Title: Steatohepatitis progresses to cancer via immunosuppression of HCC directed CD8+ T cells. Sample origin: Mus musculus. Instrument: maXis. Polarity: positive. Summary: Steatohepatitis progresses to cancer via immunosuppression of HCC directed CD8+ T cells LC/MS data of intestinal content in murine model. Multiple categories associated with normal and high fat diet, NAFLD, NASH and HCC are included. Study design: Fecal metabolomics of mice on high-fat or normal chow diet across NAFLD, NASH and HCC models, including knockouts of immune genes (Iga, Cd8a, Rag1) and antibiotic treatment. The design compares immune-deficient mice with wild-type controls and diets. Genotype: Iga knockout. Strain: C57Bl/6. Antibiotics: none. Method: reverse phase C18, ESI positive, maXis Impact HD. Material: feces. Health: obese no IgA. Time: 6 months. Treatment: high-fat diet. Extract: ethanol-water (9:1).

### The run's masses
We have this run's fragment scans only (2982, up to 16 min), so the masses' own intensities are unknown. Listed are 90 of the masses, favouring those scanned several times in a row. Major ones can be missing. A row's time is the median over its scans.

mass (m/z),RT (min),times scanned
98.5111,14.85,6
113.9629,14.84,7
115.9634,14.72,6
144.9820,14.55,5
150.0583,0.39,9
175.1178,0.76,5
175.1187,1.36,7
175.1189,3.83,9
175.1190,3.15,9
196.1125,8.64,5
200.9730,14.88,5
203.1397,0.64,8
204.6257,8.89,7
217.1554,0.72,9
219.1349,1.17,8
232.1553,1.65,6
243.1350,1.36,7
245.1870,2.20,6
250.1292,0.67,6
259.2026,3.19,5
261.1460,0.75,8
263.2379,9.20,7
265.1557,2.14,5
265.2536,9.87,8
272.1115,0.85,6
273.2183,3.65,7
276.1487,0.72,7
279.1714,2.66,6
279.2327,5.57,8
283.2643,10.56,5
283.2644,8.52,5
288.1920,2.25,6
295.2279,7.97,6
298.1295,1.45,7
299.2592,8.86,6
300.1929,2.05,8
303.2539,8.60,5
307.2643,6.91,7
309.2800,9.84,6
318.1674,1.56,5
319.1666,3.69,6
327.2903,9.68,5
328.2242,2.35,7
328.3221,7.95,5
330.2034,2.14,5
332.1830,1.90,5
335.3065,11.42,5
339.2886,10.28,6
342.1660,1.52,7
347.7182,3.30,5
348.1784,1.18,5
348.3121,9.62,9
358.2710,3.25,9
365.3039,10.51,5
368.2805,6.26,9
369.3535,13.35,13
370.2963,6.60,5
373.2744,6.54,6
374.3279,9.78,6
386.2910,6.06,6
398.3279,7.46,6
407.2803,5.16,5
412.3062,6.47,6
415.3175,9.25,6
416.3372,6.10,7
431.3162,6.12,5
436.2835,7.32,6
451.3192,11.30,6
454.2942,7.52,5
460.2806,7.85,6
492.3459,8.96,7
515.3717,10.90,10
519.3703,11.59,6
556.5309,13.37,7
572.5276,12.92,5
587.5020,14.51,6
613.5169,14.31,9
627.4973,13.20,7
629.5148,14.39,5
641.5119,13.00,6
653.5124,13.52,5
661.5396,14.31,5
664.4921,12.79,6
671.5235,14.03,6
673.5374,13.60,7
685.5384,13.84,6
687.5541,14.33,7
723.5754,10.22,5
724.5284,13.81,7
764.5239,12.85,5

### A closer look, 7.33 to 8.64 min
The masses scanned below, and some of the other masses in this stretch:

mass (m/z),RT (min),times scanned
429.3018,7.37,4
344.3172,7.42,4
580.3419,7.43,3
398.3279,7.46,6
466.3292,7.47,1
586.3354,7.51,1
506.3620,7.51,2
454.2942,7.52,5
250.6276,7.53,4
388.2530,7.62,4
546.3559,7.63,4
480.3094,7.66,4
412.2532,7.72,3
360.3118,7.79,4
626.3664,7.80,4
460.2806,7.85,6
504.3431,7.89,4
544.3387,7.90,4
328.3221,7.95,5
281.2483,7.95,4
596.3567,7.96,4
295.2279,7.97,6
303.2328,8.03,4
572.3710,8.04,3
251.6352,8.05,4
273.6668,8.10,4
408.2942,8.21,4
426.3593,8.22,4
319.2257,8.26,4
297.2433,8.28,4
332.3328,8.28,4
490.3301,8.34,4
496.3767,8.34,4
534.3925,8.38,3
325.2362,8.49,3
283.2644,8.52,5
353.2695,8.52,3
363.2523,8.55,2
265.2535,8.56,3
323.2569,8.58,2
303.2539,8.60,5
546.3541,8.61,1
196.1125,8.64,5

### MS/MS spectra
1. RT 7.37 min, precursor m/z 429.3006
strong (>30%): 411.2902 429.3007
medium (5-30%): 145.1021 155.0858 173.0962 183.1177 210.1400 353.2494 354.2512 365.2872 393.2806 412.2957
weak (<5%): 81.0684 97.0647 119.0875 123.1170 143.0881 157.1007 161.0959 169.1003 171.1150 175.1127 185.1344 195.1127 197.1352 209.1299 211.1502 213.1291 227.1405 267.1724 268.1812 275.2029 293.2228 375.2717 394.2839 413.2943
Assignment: Ion formula C27H41O4+; adduct and structure open. (p = 1.00).
Annotated peaks:
- 429.3007 C27H41O4+ (precursor)
- 411.2902 C27H39O3+
- 393.2806 C27H37O2+
- 267.1724 C19H23O+
- 183.1177 C14H15+
- 173.0962 C12H13O+
- 169.1003 C13H13+
- 161.0959 C11H13O+
- 155.0858 C12H11+
- 123.1170 C9H15+
- 97.0647 C6H9O+

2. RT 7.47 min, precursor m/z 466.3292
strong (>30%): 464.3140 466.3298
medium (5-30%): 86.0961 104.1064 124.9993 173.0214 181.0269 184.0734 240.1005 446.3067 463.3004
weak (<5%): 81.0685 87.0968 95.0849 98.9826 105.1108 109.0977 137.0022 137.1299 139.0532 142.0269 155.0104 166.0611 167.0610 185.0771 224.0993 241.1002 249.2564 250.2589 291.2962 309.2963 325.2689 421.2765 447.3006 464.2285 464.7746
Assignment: Ion formula C23H49NO6P+; adduct and structure open. (p = 0.99). Class: Glycerophospholipids.
Annotated peaks:
- 466.3298 C23H49NO6P+ (precursor)
- 249.2564 C18H33+
- 184.0734 C5H15NO4P+
- 181.0269 C5H10O5P+
- 173.0214 C3H10O6P+
- 142.0269 C2H9NO4P+
- 124.9993 C2H6O4P+
- 104.1064 C5H14NO+
- 95.0849 C7H11+
- 86.0961 C5H12N+

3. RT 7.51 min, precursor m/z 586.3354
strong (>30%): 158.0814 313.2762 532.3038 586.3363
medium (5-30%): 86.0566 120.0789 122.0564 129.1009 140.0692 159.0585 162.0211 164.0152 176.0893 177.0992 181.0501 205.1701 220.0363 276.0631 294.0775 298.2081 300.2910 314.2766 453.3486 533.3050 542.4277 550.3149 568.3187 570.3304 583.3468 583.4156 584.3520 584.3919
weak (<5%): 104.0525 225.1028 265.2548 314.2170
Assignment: Likely formula C26H52NO11P ([M+H]+, ion C26H53NO11P+). (p = 0.74).
Annotated peaks:
- 586.3363 C26H53NO11P+ (precursor)
- 550.3149 C26H49NO9P+
- 532.3038 C26H47NO8P+
- 313.2762 C22H35N+•
- 300.2910 C18H38NO2+
- 276.0631 C10H15NO6P+
- 220.0363 C7H11NO5P+
- 181.0501 C9H9O4+
- 158.0814 C7H12NO3+

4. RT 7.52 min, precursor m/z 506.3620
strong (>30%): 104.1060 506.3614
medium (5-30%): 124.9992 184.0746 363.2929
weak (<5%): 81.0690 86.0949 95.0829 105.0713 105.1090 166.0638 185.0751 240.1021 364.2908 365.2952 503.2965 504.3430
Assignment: [M+H]+ of LPC O-18:2, C26H52NO6P. (p = 0.91).
Annotated peaks:
- 506.3614 C26H53NO6P+ (precursor)
- 124.9992 C2H6O4P+
- 104.1060 C5H14NO+

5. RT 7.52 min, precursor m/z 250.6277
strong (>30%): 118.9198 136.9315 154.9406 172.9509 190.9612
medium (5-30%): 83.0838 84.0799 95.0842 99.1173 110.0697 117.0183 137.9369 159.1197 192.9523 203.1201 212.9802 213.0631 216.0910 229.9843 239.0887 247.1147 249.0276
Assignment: Not annotated.

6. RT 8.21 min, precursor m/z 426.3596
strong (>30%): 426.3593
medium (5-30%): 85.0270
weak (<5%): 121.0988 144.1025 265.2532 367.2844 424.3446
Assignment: Fragments are those of a acylcarnitine. Mass fits CAR 18:1, C25H47NO4, as [M+H]+.
Annotated peaks:
- 426.3593 C25H48NO4+ (precursor)
- 367.2844 C22H39O4+
- 265.2532 C18H33O+
- 144.1025 C7H14NO2+

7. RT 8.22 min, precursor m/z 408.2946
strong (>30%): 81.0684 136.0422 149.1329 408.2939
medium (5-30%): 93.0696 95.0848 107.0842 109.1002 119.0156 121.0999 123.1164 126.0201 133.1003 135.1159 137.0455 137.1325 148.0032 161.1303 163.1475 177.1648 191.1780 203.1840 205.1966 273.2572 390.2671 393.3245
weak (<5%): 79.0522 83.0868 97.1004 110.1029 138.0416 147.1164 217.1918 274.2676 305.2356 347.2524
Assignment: Likely formula C24H41NO2S ([M+H]+, ion C24H42NO2S+). (p = 0.95).
Chance of each structure for C24H41NO2S [M+H]+:
- COC(=O)C(N)CSCC=C(C)CCC=C(C)CCC=C(C)CCC=C(C)C 33%
- COC(=O)C(CS)NCC=C(C)CCC=C(C)CCC=C(C)CCC=C(C)C 5%
- COC(=O)C(N)CSC(C=C(C)CCC=C(C)C)CC=C(C)CCC=C(C)C 3%
- something else 59%
Annotated peaks:
- 408.2939 C24H42NO2S+ (precursor)
- 273.2572 C20H33+
- 163.1475 C12H19+
- 149.1329 C11H17+
- 137.1325 C10H17+
- 136.0422 C4H10NO2S+
- 135.1159 C10H15+
- 133.1003 C10H13+
- 123.1164 C9H15+
- 119.0156 C4H7O2S+
- 109.1002 C8H13+
- 95.0848 C7H11+
- 93.0696 C7H9+

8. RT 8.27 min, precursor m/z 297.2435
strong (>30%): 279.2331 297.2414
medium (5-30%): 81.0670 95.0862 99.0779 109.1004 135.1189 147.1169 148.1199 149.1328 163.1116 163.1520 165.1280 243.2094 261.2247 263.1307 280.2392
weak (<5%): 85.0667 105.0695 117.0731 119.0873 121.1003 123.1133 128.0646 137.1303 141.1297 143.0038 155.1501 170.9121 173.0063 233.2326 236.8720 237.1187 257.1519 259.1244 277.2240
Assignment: Likely formula C18H32O3 ([M+H]+, ion C18H33O3+). (p = 0.91).
Annotated peaks:
- 297.2414 C18H33O3+ (precursor)
- 279.2331 C18H31O2+
- 243.2094 C18H27+
- 165.1280 C11H17O+
- 163.1116 C11H15O+
- 149.1328 C11H17+
- 147.1169 C11H15+
- 121.1003 C9H13+
- 109.1004 C8H13+
- 105.0695 C8H9+
- 95.0862 C7H11+

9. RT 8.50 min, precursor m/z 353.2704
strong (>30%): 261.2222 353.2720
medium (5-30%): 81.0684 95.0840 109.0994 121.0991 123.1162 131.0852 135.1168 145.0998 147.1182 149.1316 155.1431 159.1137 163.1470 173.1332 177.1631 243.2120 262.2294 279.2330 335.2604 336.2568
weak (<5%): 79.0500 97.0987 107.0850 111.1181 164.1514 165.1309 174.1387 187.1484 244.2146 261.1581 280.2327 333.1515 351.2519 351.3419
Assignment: Tentative: MG 18:3 (C21H36O4, [M+H]+).
Annotated peaks:
- 353.2720 C21H37O4+ (precursor)
- 279.2330 C18H31O2+
- 261.2222 C18H29O+
- 243.2120 C18H27+
- 187.1484 C14H19+
- 177.1631 C13H21+
- 173.1332 C13H17+
- 163.1470 C12H19+
- 149.1316 C11H17+
- 135.1168 C10H15+
- 131.0852 C10H11+
- 123.1162 C9H15+
- 107.0850 C8H11+

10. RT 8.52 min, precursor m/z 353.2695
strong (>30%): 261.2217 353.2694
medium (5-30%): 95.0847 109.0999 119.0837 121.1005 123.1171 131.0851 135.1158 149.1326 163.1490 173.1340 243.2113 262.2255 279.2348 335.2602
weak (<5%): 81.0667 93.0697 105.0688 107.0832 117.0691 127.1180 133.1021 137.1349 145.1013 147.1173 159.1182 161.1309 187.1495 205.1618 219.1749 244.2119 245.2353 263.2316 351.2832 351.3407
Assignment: Likely formula C21H36O4 ([M+H]+, ion C21H37O4+). (p = 0.94).
Annotated peaks:
- 353.2694 C21H37O4+ (precursor)
- 261.2217 C18H29O+
- 243.2113 C18H27+
- 149.1326 C11H17+
- 147.1173 C11H15+
- 145.1013 C11H13+
- 135.1158 C10H15+
- 131.0851 C10H11+
- 123.1171 C9H15+
- 121.1005 C9H13+
- 117.0691 C9H9+
- 95.0847 C7H11+

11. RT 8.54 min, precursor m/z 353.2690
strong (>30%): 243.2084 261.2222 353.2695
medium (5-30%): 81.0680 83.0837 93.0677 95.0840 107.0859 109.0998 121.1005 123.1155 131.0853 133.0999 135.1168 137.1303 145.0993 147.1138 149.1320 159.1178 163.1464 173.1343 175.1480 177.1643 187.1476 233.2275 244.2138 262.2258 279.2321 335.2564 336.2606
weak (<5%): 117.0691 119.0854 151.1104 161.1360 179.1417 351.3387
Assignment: Tentatively the lipid MG 18:3 (C21H36O4, [M+H]+). A better scan would help confirm this. (p = 0.54).
Annotated peaks:
- 353.2695 C21H37O4+ (precursor)
- 335.2564 C21H35O3+
- 279.2321 C18H31O2+
- 261.2222 C18H29O+
- 233.2275 C17H29+
- 187.1476 C14H19+
- 177.1643 C13H21+
- 175.1480 C13H19+
- 149.1320 C11H17+
- 135.1168 C10H15+
- 131.0853 C10H11+
- 121.1005 C9H13+
- 119.0854 C9H11+
- 117.0691 C9H9+
- 107.0859 C8H11+

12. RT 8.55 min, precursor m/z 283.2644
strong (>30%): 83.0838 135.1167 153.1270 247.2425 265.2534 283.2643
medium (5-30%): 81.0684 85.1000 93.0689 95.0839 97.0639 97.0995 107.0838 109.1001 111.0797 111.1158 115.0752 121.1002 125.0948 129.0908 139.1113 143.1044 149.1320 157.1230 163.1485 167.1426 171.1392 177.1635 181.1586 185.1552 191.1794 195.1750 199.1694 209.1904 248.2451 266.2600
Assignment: Ion formula C18H35O2+; adduct and structure open. (p = 1.00).
Annotated peaks:
- 283.2643 C18H35O2+ (precursor)
- 265.2534 C18H33O+
- 247.2425 C18H31+
- 209.1904 C14H25O+
- 199.1694 C12H23O2+
- 195.1750 C13H23O+
- 181.1586 C12H21O+
- 167.1426 C11H19O+
- 157.1230 C9H17O2+
- 153.1270 C10H17O+
- 149.1320 C11H17+
- 139.1113 C9H15O+
- 135.1167 C10H15+
- 129.0908 C7H13O2+
- 121.1002 C9H13+
- 115.0752 C6H11O2+
- 111.1158 C8H15+
- 111.0797 C7H11O+
- 109.1001 C8H13+
- 97.0639 C6H9O+
- 93.0689 C7H9+

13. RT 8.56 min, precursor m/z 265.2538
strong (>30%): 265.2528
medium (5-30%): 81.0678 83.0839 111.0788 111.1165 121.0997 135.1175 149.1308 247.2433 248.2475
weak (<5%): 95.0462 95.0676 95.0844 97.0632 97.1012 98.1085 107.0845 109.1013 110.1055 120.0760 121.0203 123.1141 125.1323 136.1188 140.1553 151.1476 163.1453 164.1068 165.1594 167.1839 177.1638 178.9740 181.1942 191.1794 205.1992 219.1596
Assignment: Ion formula C18H33O+; adduct and structure open. (p = 1.00).
Annotated peaks:
- 265.2528 C18H33O+ (precursor)
- 247.2433 C18H31+
- 191.1794 C14H23+
- 181.1942 C13H25+
- 177.1638 C13H21+
- 151.1476 C11H19+
- 135.1175 C10H15+
- 125.1323 C9H17+
- 111.1165 C8H15+
- 109.1013 C8H13+
- 107.0845 C8H11+
- 97.1012 C7H13+
- 95.0844 C7H11+

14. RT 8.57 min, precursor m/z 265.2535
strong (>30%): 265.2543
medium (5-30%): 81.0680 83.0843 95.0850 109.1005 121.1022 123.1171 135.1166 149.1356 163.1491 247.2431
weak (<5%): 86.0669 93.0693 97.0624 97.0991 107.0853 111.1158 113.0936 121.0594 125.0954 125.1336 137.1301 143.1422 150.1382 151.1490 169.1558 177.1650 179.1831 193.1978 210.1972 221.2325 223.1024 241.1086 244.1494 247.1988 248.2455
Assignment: Neutral losses: H2O to 247.2431. By mass alone: 151.1490 C11H19+, 135.1166 C10H15+, 123.1171 C9H15+, 111.1158 C8H15+, 109.1005 C8H13+, 107.0853 C8H11+, 95.0850 C7H11+, 93.0693 C7H9+.

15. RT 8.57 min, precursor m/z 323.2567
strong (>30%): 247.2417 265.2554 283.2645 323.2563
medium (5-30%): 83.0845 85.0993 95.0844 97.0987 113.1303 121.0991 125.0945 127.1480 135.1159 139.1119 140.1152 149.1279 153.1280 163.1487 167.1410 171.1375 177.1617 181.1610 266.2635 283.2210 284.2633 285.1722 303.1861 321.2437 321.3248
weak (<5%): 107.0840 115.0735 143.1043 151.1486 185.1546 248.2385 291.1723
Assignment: Best ion formula, uncertain: C18H36NaO3+. (p = 0.85).
Annotated peaks:
- 323.2563 C18H36NaO3+ (precursor)
- 283.2645 C18H35O2+
- 247.2417 C18H31+
- 171.1375 C10H19O2+
- 167.1410 C9H20NaO+
- 163.1487 C12H19+
- 153.1280 C10H17O+
- 151.1486 C11H19+
- 139.1119 C9H15O+
- 135.1159 C10H15+
- 127.1480 C9H19+
- 125.0945 C6H14NaO+
- 95.0844 C7H11+
- 83.0845 C6H11+

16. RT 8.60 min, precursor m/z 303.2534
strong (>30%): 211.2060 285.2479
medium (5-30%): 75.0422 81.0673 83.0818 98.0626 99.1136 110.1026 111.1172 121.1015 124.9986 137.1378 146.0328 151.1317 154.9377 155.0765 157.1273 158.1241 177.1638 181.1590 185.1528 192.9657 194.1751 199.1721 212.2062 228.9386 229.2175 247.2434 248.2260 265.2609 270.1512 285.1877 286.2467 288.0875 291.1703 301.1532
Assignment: Tentatively the lipid MG 14:0 (C17H34O4, [M+H]+). Some main peaks are unassigned, so the spectrum may be mixed.

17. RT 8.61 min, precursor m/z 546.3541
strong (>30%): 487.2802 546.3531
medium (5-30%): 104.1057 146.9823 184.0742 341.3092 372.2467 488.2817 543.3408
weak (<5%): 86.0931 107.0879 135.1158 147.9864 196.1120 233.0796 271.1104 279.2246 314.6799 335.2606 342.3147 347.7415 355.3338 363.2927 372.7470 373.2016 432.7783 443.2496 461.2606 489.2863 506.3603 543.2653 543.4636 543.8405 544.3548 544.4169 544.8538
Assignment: Likely the lipid LPC 18:0 (C26H54NO7P, [M+Na]+). A better scan would help confirm this. (p = 0.79).
Annotated peaks:
- 546.3531 C26H54NNaO7P+ (precursor)
- 487.2802 C23H45NaO7P+
- 341.3092 C24H39N+•
- 146.9823 C2H5NaO4P+

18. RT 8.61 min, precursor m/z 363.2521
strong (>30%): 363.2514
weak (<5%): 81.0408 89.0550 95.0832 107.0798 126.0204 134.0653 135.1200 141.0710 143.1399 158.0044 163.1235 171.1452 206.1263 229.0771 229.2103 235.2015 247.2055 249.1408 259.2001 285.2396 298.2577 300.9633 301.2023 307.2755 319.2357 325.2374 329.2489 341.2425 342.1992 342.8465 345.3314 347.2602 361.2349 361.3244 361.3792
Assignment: Best ion formula, uncertain: C20H36NaO4+. A better scan would help confirm this.

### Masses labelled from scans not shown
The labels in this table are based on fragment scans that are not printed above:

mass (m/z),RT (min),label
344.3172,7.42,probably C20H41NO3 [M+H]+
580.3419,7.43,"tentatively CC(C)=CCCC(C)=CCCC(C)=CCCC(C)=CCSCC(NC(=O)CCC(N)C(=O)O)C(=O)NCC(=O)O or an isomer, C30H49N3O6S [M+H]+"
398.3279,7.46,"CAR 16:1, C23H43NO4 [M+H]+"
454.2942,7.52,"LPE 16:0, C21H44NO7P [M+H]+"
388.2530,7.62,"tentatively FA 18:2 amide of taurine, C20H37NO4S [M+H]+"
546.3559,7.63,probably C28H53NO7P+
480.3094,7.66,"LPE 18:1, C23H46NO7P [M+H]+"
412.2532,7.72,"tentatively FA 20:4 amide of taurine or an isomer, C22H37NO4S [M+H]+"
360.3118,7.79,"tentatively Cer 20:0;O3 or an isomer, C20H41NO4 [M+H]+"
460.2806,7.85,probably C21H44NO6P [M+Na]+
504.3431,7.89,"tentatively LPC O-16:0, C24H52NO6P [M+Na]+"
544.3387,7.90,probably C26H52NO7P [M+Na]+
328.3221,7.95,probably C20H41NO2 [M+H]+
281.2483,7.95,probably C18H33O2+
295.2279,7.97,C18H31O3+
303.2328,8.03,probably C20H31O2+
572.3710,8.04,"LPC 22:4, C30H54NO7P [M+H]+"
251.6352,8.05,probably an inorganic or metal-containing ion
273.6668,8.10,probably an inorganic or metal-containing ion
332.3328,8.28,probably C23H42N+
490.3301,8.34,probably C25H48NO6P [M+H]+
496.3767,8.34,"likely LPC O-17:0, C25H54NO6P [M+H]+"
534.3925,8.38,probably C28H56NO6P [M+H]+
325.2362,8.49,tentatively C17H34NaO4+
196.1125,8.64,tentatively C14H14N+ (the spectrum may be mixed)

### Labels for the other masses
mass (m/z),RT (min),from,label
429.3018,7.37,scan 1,C27H41O4+
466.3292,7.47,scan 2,C23H49NO6P+
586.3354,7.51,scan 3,probably C26H52NO11P [M+H]+
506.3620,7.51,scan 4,"LPC O-18:2, C26H52NO6P [M+H]+"
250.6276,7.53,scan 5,unknown
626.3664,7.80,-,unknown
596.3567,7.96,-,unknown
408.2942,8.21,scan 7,probably C24H41NO2S [M+H]+
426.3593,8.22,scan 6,"CAR 18:1, C25H47NO4 [M+H]+"
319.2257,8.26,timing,probably [M+Na]+ of the molecule that gives 297.2433 (C18H32O3)
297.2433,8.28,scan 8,probably C18H32O3 [M+H]+
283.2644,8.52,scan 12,C18H35O2+
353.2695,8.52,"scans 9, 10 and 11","tentatively MG 18:3 or an isomer, C21H36O4 [M+H]+"
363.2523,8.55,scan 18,tentatively C20H36NaO4+
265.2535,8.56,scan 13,C18H33O+
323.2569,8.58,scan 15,tentatively C18H36NaO3+
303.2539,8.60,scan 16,"tentatively MG 14:0, C17H34O4 [M+H]+ (the spectrum may be mixed)"
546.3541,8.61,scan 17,"likely LPC 18:0, C26H54NO7P [M+Na]+"

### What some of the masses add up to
- At 8.28 min, 2 masses probably come from one molecule, C18H32O3: 297.2433 [M+H]+ and 319.2257 [M+Na]+.